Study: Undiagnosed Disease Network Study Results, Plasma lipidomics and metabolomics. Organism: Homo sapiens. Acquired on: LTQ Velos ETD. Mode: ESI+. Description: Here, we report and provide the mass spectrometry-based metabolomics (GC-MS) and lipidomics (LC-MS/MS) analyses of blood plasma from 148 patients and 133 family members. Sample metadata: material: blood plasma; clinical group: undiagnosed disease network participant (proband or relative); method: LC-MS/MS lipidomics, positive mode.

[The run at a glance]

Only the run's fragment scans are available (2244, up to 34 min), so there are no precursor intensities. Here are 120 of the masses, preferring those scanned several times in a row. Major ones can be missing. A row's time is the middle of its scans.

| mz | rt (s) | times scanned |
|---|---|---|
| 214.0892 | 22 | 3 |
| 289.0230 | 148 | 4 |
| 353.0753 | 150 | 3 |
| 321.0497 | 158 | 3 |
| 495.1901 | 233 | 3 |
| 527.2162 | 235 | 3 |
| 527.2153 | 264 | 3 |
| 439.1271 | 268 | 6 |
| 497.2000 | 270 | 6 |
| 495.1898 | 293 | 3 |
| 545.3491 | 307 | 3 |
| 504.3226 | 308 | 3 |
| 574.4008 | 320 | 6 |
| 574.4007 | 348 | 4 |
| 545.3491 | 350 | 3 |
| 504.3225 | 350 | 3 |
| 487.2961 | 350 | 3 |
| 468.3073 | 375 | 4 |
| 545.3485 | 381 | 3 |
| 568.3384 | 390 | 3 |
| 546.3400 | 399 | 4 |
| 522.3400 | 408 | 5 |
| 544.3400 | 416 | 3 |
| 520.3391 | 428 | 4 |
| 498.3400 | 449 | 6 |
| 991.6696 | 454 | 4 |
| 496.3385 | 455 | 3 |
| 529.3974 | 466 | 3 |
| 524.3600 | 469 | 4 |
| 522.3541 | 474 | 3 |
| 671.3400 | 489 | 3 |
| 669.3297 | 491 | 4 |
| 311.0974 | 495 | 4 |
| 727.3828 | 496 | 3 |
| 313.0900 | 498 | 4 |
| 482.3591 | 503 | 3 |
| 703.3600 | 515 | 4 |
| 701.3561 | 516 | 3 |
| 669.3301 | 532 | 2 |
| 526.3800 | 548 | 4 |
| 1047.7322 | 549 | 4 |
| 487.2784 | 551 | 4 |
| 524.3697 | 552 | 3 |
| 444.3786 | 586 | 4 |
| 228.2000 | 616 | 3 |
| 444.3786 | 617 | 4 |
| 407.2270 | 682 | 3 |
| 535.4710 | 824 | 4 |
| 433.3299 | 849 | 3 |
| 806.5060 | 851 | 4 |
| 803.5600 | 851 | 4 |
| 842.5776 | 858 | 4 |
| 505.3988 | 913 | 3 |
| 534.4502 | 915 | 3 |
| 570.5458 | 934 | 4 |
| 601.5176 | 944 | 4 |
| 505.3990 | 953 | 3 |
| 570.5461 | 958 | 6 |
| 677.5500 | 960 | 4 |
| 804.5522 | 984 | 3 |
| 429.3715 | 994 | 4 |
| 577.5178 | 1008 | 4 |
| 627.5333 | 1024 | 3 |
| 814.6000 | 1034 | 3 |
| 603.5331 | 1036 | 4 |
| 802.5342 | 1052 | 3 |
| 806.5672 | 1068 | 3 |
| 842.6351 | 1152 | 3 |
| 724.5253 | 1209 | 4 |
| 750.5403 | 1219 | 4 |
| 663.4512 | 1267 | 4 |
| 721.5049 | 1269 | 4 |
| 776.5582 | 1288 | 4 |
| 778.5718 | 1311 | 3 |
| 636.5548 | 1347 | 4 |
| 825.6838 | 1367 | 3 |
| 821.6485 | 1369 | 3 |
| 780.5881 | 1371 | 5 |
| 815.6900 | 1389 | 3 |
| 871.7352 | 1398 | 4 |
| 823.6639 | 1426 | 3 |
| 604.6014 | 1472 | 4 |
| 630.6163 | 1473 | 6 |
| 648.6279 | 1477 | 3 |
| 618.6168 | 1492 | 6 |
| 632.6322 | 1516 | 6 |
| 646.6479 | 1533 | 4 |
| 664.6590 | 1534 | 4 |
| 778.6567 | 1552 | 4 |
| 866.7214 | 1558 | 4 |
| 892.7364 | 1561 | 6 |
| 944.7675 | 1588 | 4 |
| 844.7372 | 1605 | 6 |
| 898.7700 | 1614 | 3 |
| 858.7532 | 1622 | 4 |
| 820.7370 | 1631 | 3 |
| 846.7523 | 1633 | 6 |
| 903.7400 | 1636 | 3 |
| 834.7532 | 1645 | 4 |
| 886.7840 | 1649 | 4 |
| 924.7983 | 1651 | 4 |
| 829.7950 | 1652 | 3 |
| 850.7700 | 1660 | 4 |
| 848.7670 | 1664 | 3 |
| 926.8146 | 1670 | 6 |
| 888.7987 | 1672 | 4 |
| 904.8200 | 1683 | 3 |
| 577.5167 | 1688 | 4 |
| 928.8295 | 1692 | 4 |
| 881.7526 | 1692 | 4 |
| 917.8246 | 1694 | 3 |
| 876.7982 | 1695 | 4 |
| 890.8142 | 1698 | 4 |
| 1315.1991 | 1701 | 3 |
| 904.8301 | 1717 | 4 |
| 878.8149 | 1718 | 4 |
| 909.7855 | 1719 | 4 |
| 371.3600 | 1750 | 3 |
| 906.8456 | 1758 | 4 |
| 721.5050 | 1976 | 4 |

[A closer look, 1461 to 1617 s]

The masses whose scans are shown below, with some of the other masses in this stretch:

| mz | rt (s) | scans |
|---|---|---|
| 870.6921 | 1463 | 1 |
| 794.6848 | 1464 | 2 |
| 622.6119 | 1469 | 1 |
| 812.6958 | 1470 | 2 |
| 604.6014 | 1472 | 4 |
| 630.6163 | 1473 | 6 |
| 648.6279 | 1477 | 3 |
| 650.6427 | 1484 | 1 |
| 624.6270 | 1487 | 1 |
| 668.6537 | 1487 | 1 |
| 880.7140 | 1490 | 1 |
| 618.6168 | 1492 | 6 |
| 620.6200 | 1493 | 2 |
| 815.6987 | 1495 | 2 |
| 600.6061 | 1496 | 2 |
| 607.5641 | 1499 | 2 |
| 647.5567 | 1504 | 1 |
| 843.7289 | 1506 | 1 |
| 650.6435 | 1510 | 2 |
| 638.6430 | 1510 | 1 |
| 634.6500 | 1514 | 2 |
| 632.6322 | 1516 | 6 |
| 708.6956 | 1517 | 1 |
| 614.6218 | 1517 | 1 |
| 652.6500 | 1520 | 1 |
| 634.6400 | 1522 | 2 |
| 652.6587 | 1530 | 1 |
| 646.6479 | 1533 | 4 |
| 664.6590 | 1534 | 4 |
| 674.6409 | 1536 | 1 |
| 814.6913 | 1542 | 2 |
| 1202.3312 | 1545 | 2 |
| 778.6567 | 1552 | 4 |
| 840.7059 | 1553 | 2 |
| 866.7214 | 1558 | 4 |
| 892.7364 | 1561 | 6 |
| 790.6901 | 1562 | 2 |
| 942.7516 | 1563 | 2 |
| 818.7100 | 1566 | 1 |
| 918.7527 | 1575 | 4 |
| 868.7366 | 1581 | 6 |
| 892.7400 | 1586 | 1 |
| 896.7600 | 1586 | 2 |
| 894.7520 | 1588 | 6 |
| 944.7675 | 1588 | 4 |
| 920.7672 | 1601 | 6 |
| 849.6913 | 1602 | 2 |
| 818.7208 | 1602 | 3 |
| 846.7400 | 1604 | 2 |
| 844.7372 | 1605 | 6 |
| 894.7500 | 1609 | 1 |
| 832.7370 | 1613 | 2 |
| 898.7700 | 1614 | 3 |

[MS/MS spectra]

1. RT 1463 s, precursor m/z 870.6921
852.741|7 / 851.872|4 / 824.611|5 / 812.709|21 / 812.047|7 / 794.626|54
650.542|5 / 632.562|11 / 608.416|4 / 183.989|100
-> Best ion formula, uncertain: C50H97NO8P+.

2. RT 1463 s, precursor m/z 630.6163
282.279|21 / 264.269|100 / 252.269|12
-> Tentatively the lipid Cer 42:2;O2 (C42H81NO3, [M+H-H2O]+). Estimated probability 0.67.
Annotated peaks:
- 282.279 C18H36NO+
- 264.269 C18H34N+
- 252.269 C17H34N+

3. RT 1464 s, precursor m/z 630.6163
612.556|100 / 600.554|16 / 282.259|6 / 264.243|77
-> Best ion formula, uncertain: C42H80NO2+. This scan alone may not settle the call. Some main peaks are unassigned, so the spectrum may be mixed.

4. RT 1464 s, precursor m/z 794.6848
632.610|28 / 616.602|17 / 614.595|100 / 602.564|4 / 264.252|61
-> Ion formula C48H92NO7+; adduct and structure open. This scan alone may not settle the call.

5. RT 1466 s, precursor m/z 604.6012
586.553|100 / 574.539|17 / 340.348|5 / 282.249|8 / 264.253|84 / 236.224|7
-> Ion formula C40H78NO2+; adduct and structure open. This scan alone may not settle the call. Some main peaks are unassigned, so the spectrum may be mixed.

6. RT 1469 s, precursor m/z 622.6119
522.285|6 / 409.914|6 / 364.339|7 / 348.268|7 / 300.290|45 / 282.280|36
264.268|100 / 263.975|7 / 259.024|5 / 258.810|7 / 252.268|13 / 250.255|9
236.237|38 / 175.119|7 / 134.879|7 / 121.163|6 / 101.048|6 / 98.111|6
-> ceramide; Cer 40:1;O2; C40H79NO3; [M+H]+.
Annotated peaks:
- 300.290 C18H38NO2+
- 282.280 C18H36NO+
- 264.268 C18H34N+
- 252.268 C17H34N+
- 236.237 C16H30N+

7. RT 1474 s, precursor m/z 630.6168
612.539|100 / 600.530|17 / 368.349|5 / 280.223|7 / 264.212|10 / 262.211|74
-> Best ion formula, uncertain: C42H80NO2+. This scan alone may not settle the call. Some main peaks are unassigned, so the spectrum may be mixed.

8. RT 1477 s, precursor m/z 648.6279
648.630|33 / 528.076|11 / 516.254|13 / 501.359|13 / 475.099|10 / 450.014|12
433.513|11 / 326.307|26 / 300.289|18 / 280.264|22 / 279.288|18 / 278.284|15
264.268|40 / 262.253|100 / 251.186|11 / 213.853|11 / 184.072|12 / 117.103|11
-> Probably Cer 42:2;O2, C42H81NO3, as [M+H]+. Estimated probability 0.74.
Annotated peaks:
- 648.630 C42H82NO3+ (precursor)
- 300.289 C18H38NO2+
- 280.264 C18H34NO+
- 278.284 C19H36N+
- 264.268 C18H34N+
- 262.253 C18H32N+

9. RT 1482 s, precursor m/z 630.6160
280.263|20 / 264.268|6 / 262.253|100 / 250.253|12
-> Ion formula C42H80NO2+; adduct and structure open. Estimated probability 1.00. Likely class: Fatty Acyls.
Annotated peaks:
- 280.263 C18H34NO+
- 264.268 C18H34N+
- 262.253 C18H32N+
- 250.253 C17H32N+

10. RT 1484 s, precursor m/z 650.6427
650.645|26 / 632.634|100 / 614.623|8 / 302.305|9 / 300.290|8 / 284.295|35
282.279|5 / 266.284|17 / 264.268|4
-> Ion formula C42H84NO3+; adduct and structure open. Estimated probability 1.00. Likely class: Sphingolipids.
Annotated peaks:
- 650.645 C42H84NO3+ (precursor)
- 632.634 C42H82NO2+ (H2O lost)
- 614.623 C42H80NO+ (2 H2O lost)
- 302.305 C18H40NO2+
- 300.290 C18H38NO2+
- 284.295 C18H38NO+
- 282.279 C18H36NO+
- 266.284 C18H36N+
- 264.268 C18H34N+

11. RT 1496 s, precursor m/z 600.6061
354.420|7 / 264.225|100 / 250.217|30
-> Best ion formula, uncertain: C41H78NO+. This scan alone may not settle the call. Some main peaks are unassigned, so the spectrum may be mixed.

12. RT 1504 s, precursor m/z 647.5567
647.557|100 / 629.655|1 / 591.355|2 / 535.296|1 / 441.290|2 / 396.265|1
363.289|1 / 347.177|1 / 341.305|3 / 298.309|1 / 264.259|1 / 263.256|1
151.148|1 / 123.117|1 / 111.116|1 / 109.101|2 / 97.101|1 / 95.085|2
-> C39H76NaO5+; most likely C39H76O5 as [M+Na]+. No structure assigned. Estimated probability 0.97. Likely class: Glycerolipids.
Annotated peaks:
- 647.557 C39H76NaO5+ (precursor)
- 341.305 C21H41O3+
- 151.148 C11H19+
- 123.117 C9H15+
- 111.116 C8H15+
- 109.101 C8H13+
- 97.101 C7H13+
- 95.085 C7H11+

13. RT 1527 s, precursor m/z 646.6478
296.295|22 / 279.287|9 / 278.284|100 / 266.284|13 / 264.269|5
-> Ion formula C43H84NO2+; adduct and structure open. Estimated probability 0.99.
Annotated peaks:
- 296.295 C19H38NO+
- 278.284 C19H36N+
- 266.284 C18H36N+
- 264.269 C18H34N+

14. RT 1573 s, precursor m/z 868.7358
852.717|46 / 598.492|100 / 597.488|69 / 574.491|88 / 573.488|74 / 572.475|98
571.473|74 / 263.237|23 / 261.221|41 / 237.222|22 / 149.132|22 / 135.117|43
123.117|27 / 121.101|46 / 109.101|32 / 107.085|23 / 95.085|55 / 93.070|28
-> Level 3: TG 52:6 | C55H94O6 | [M+NH4]+. Only the total of carbons and double bonds is known.
Annotated peaks:
- 852.717 C55H96O6+•
- 597.488 C39H65O4+
- 573.488 C37H65O4+
- 571.473 C37H63O4+
- 263.237 C18H31O+
- 261.221 C18H29O+
- 237.222 C16H29O+
- 149.132 C11H17+
- 135.117 C10H15+
- 123.117 C9H15+
- 121.101 C9H13+
- 109.101 C8H13+
- 107.085 C8H11+
- 95.085 C7H11+
- 93.070 C7H9+

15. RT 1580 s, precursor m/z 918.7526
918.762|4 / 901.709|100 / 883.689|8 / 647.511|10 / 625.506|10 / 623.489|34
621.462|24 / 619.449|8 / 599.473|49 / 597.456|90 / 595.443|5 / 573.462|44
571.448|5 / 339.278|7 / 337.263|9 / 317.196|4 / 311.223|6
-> Best ion formula, uncertain: C59H100NO6+.

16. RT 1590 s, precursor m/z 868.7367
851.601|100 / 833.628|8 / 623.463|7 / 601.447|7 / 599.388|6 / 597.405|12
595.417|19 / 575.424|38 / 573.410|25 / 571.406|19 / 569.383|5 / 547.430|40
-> Best ion formula, uncertain: C55H98NO6+. Some main peaks are unassigned, so the spectrum may be mixed.

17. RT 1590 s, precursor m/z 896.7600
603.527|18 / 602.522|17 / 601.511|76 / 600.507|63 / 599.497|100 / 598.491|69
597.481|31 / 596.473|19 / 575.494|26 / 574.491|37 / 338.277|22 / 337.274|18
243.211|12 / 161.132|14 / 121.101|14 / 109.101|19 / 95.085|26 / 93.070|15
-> Best ion formula, uncertain: C57H100NO6+. The selected precursor is its M+2 isotope peak.

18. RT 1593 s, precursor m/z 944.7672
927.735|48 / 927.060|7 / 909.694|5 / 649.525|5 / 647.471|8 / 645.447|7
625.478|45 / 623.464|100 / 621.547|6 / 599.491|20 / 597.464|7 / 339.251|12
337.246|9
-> Ion formula C61H102NO6+; adduct and structure open. This scan alone may not settle the call.

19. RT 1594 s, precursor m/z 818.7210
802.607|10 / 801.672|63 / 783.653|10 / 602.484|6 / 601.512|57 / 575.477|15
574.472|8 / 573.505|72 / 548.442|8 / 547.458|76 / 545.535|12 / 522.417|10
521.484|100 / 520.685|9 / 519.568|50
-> Ion formula C51H96NO6+; adduct and structure open.

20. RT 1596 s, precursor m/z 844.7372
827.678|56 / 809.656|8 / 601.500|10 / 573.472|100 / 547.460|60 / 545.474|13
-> Ion formula C53H98NO6+; adduct and structure open.

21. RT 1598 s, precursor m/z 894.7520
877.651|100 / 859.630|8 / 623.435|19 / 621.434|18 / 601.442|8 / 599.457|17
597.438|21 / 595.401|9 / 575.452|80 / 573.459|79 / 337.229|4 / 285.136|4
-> Best ion formula, uncertain: C57H100NO6+. Some main peaks are unassigned, so the spectrum may be mixed.

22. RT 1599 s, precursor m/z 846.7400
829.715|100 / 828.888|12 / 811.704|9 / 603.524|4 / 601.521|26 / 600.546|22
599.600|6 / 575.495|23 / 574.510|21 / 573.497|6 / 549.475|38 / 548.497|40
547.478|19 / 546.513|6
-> Best ion formula, uncertain: C53H98NO6+. The selected precursor is its M+2 isotope peak. Estimated probability 0.68.

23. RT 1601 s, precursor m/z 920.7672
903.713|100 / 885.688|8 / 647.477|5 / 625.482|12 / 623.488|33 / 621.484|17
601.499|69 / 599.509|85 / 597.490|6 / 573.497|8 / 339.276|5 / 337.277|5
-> Ion formula C59H102NO6+; adduct and structure open.

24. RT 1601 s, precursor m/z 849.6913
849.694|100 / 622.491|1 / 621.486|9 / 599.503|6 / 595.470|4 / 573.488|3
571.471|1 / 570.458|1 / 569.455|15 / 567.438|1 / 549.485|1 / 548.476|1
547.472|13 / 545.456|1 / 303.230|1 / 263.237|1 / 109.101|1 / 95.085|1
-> Best ion formula, uncertain: C53H94NaO6+.
Annotated peaks:
- 849.694 C53H94NaO6+ (precursor)
- 621.486 C39H66NaO4+
- 599.503 C39H67O4+
- 573.488 C37H65O4+
- 547.472 C35H63O4+
- 545.456 C35H61O4+
- 303.230 C18H32NaO2+
- 263.237 C18H31O+
- 109.101 C8H13+
- 95.085 C7H11+

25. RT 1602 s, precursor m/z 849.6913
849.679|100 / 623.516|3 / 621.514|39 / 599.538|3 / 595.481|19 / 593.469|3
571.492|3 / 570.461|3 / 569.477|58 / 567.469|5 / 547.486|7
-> Best ion formula, uncertain: C53H94NaO6+.
Annotated peaks:
- 571.492 C34H67O6+
- 569.477 C34H65O6+

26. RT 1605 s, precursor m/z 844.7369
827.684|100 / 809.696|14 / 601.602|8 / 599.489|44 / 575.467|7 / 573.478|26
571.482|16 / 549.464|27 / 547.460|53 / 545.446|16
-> Ion formula C53H98NO6+; adduct and structure open. This scan alone may not settle the call.

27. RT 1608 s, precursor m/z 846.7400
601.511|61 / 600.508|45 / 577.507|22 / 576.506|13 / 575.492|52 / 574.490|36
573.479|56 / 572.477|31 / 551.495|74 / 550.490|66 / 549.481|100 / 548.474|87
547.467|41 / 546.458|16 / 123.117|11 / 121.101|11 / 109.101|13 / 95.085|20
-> Best ion formula, uncertain: C53H98NO6+. The selected precursor is its M+2 isotope peak.

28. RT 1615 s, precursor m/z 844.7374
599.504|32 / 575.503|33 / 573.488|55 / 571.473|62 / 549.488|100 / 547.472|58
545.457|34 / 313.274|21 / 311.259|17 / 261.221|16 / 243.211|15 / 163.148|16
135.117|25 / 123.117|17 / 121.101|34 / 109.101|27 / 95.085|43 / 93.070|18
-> [M+NH4]+ of TG 50:4, C53H94O6 (rule-based lipid annotation). Only the total of carbons and double bonds is known.
Annotated peaks:
- 599.504 C39H67O4+
- 575.503 C37H67O4+
- 573.488 C37H65O4+
- 571.473 C37H63O4+
- 549.488 C35H65O4+
- 547.472 C35H63O4+
- 545.457 C35H61O4+
- 313.274 C19H37O3+
- 311.259 C19H35O3+
- 261.221 C18H29O+
- 243.211 C18H27+
- 163.148 C12H19+
- 135.117 C10H15+
- 123.117 C9H15+
- 121.101 C9H13+
- 109.101 C8H13+
- 95.085 C7H11+
- 93.070 C7H9+

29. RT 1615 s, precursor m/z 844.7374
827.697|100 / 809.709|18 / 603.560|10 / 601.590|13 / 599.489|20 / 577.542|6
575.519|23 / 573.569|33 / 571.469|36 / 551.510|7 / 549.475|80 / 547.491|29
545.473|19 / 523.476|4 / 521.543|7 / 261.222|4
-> Ion formula C53H98NO6+; adduct and structure open.

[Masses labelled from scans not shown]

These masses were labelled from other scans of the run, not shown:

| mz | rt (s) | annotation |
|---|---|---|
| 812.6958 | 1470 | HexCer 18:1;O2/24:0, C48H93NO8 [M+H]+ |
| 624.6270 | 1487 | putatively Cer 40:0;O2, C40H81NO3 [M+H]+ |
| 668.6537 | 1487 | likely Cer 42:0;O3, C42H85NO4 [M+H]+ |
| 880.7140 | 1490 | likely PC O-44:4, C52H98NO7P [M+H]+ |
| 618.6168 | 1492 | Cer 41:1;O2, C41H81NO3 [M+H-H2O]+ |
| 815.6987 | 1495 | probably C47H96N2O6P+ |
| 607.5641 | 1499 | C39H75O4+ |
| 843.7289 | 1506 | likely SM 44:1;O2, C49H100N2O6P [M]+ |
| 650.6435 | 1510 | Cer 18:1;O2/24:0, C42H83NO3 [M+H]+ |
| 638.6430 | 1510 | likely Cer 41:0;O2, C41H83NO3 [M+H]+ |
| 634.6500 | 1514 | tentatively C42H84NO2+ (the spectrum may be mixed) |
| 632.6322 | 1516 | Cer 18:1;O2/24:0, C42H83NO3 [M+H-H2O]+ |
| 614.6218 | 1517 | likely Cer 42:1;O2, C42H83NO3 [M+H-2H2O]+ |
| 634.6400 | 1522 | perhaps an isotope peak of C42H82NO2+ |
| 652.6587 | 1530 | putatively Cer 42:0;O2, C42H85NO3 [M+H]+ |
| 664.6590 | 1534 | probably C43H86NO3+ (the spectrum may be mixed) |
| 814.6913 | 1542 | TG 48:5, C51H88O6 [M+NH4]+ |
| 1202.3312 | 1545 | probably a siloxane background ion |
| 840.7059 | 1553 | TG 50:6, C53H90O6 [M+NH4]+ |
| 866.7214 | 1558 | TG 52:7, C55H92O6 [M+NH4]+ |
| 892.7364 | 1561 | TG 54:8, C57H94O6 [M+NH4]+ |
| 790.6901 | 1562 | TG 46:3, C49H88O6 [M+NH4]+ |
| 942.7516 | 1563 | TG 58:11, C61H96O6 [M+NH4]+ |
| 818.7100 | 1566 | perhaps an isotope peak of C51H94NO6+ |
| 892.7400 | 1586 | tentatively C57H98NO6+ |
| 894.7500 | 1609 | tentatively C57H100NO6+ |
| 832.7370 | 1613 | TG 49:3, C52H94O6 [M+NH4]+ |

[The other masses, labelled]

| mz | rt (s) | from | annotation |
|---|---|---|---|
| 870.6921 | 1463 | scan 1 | tentatively C50H97NO8P+ |
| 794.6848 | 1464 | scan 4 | probably C48H92NO7+ |
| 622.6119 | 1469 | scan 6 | Cer 40:1;O2, C40H79NO3 [M+H]+ |
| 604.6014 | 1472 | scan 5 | probably C40H78NO2+ (the spectrum may be mixed) |
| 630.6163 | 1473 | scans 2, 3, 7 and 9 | tentatively Cer 42:2;O2, C42H81NO3 [M+H-H2O]+ |
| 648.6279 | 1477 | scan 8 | likely Cer 42:2;O2, C42H81NO3 [M+H]+ |
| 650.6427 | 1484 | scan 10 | C42H84NO3+ |
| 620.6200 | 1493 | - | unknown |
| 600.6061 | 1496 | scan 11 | tentatively C41H78NO+ (the spectrum may be mixed) |
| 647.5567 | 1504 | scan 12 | probably C39H76O5 [M+Na]+ |
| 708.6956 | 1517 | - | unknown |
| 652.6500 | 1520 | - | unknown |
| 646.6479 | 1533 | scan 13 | C43H84NO2+ |
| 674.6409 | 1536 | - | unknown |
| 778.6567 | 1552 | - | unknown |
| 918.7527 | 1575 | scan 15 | tentatively C59H100NO6+ |
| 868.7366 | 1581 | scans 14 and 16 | TG 52:6, C55H94O6 [M+NH4]+ |
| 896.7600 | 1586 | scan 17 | perhaps an isotope peak of C57H100NO6+ |
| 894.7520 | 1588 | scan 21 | tentatively C57H100NO6+ (the spectrum may be mixed) |
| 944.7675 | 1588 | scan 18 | probably C61H102NO6+ |
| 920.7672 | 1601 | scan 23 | probably C59H102NO6+ |
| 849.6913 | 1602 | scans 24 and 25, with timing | probably [M+Na]+ of the molecule that gives 844.7372 (TG 50:4) |
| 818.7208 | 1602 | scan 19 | probably C51H96NO6+ |
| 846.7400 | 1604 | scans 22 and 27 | perhaps an isotope peak of C53H98NO6+ |
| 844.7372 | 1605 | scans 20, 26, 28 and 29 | TG 50:4, C53H94O6 [M+NH4]+ |
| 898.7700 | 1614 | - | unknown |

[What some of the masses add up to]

- At 1605 s, 2 masses probably come from one molecule, TG 50:4 (C53H94O6): 844.7372 [M+NH4]+ and 849.6913 [M+Na]+.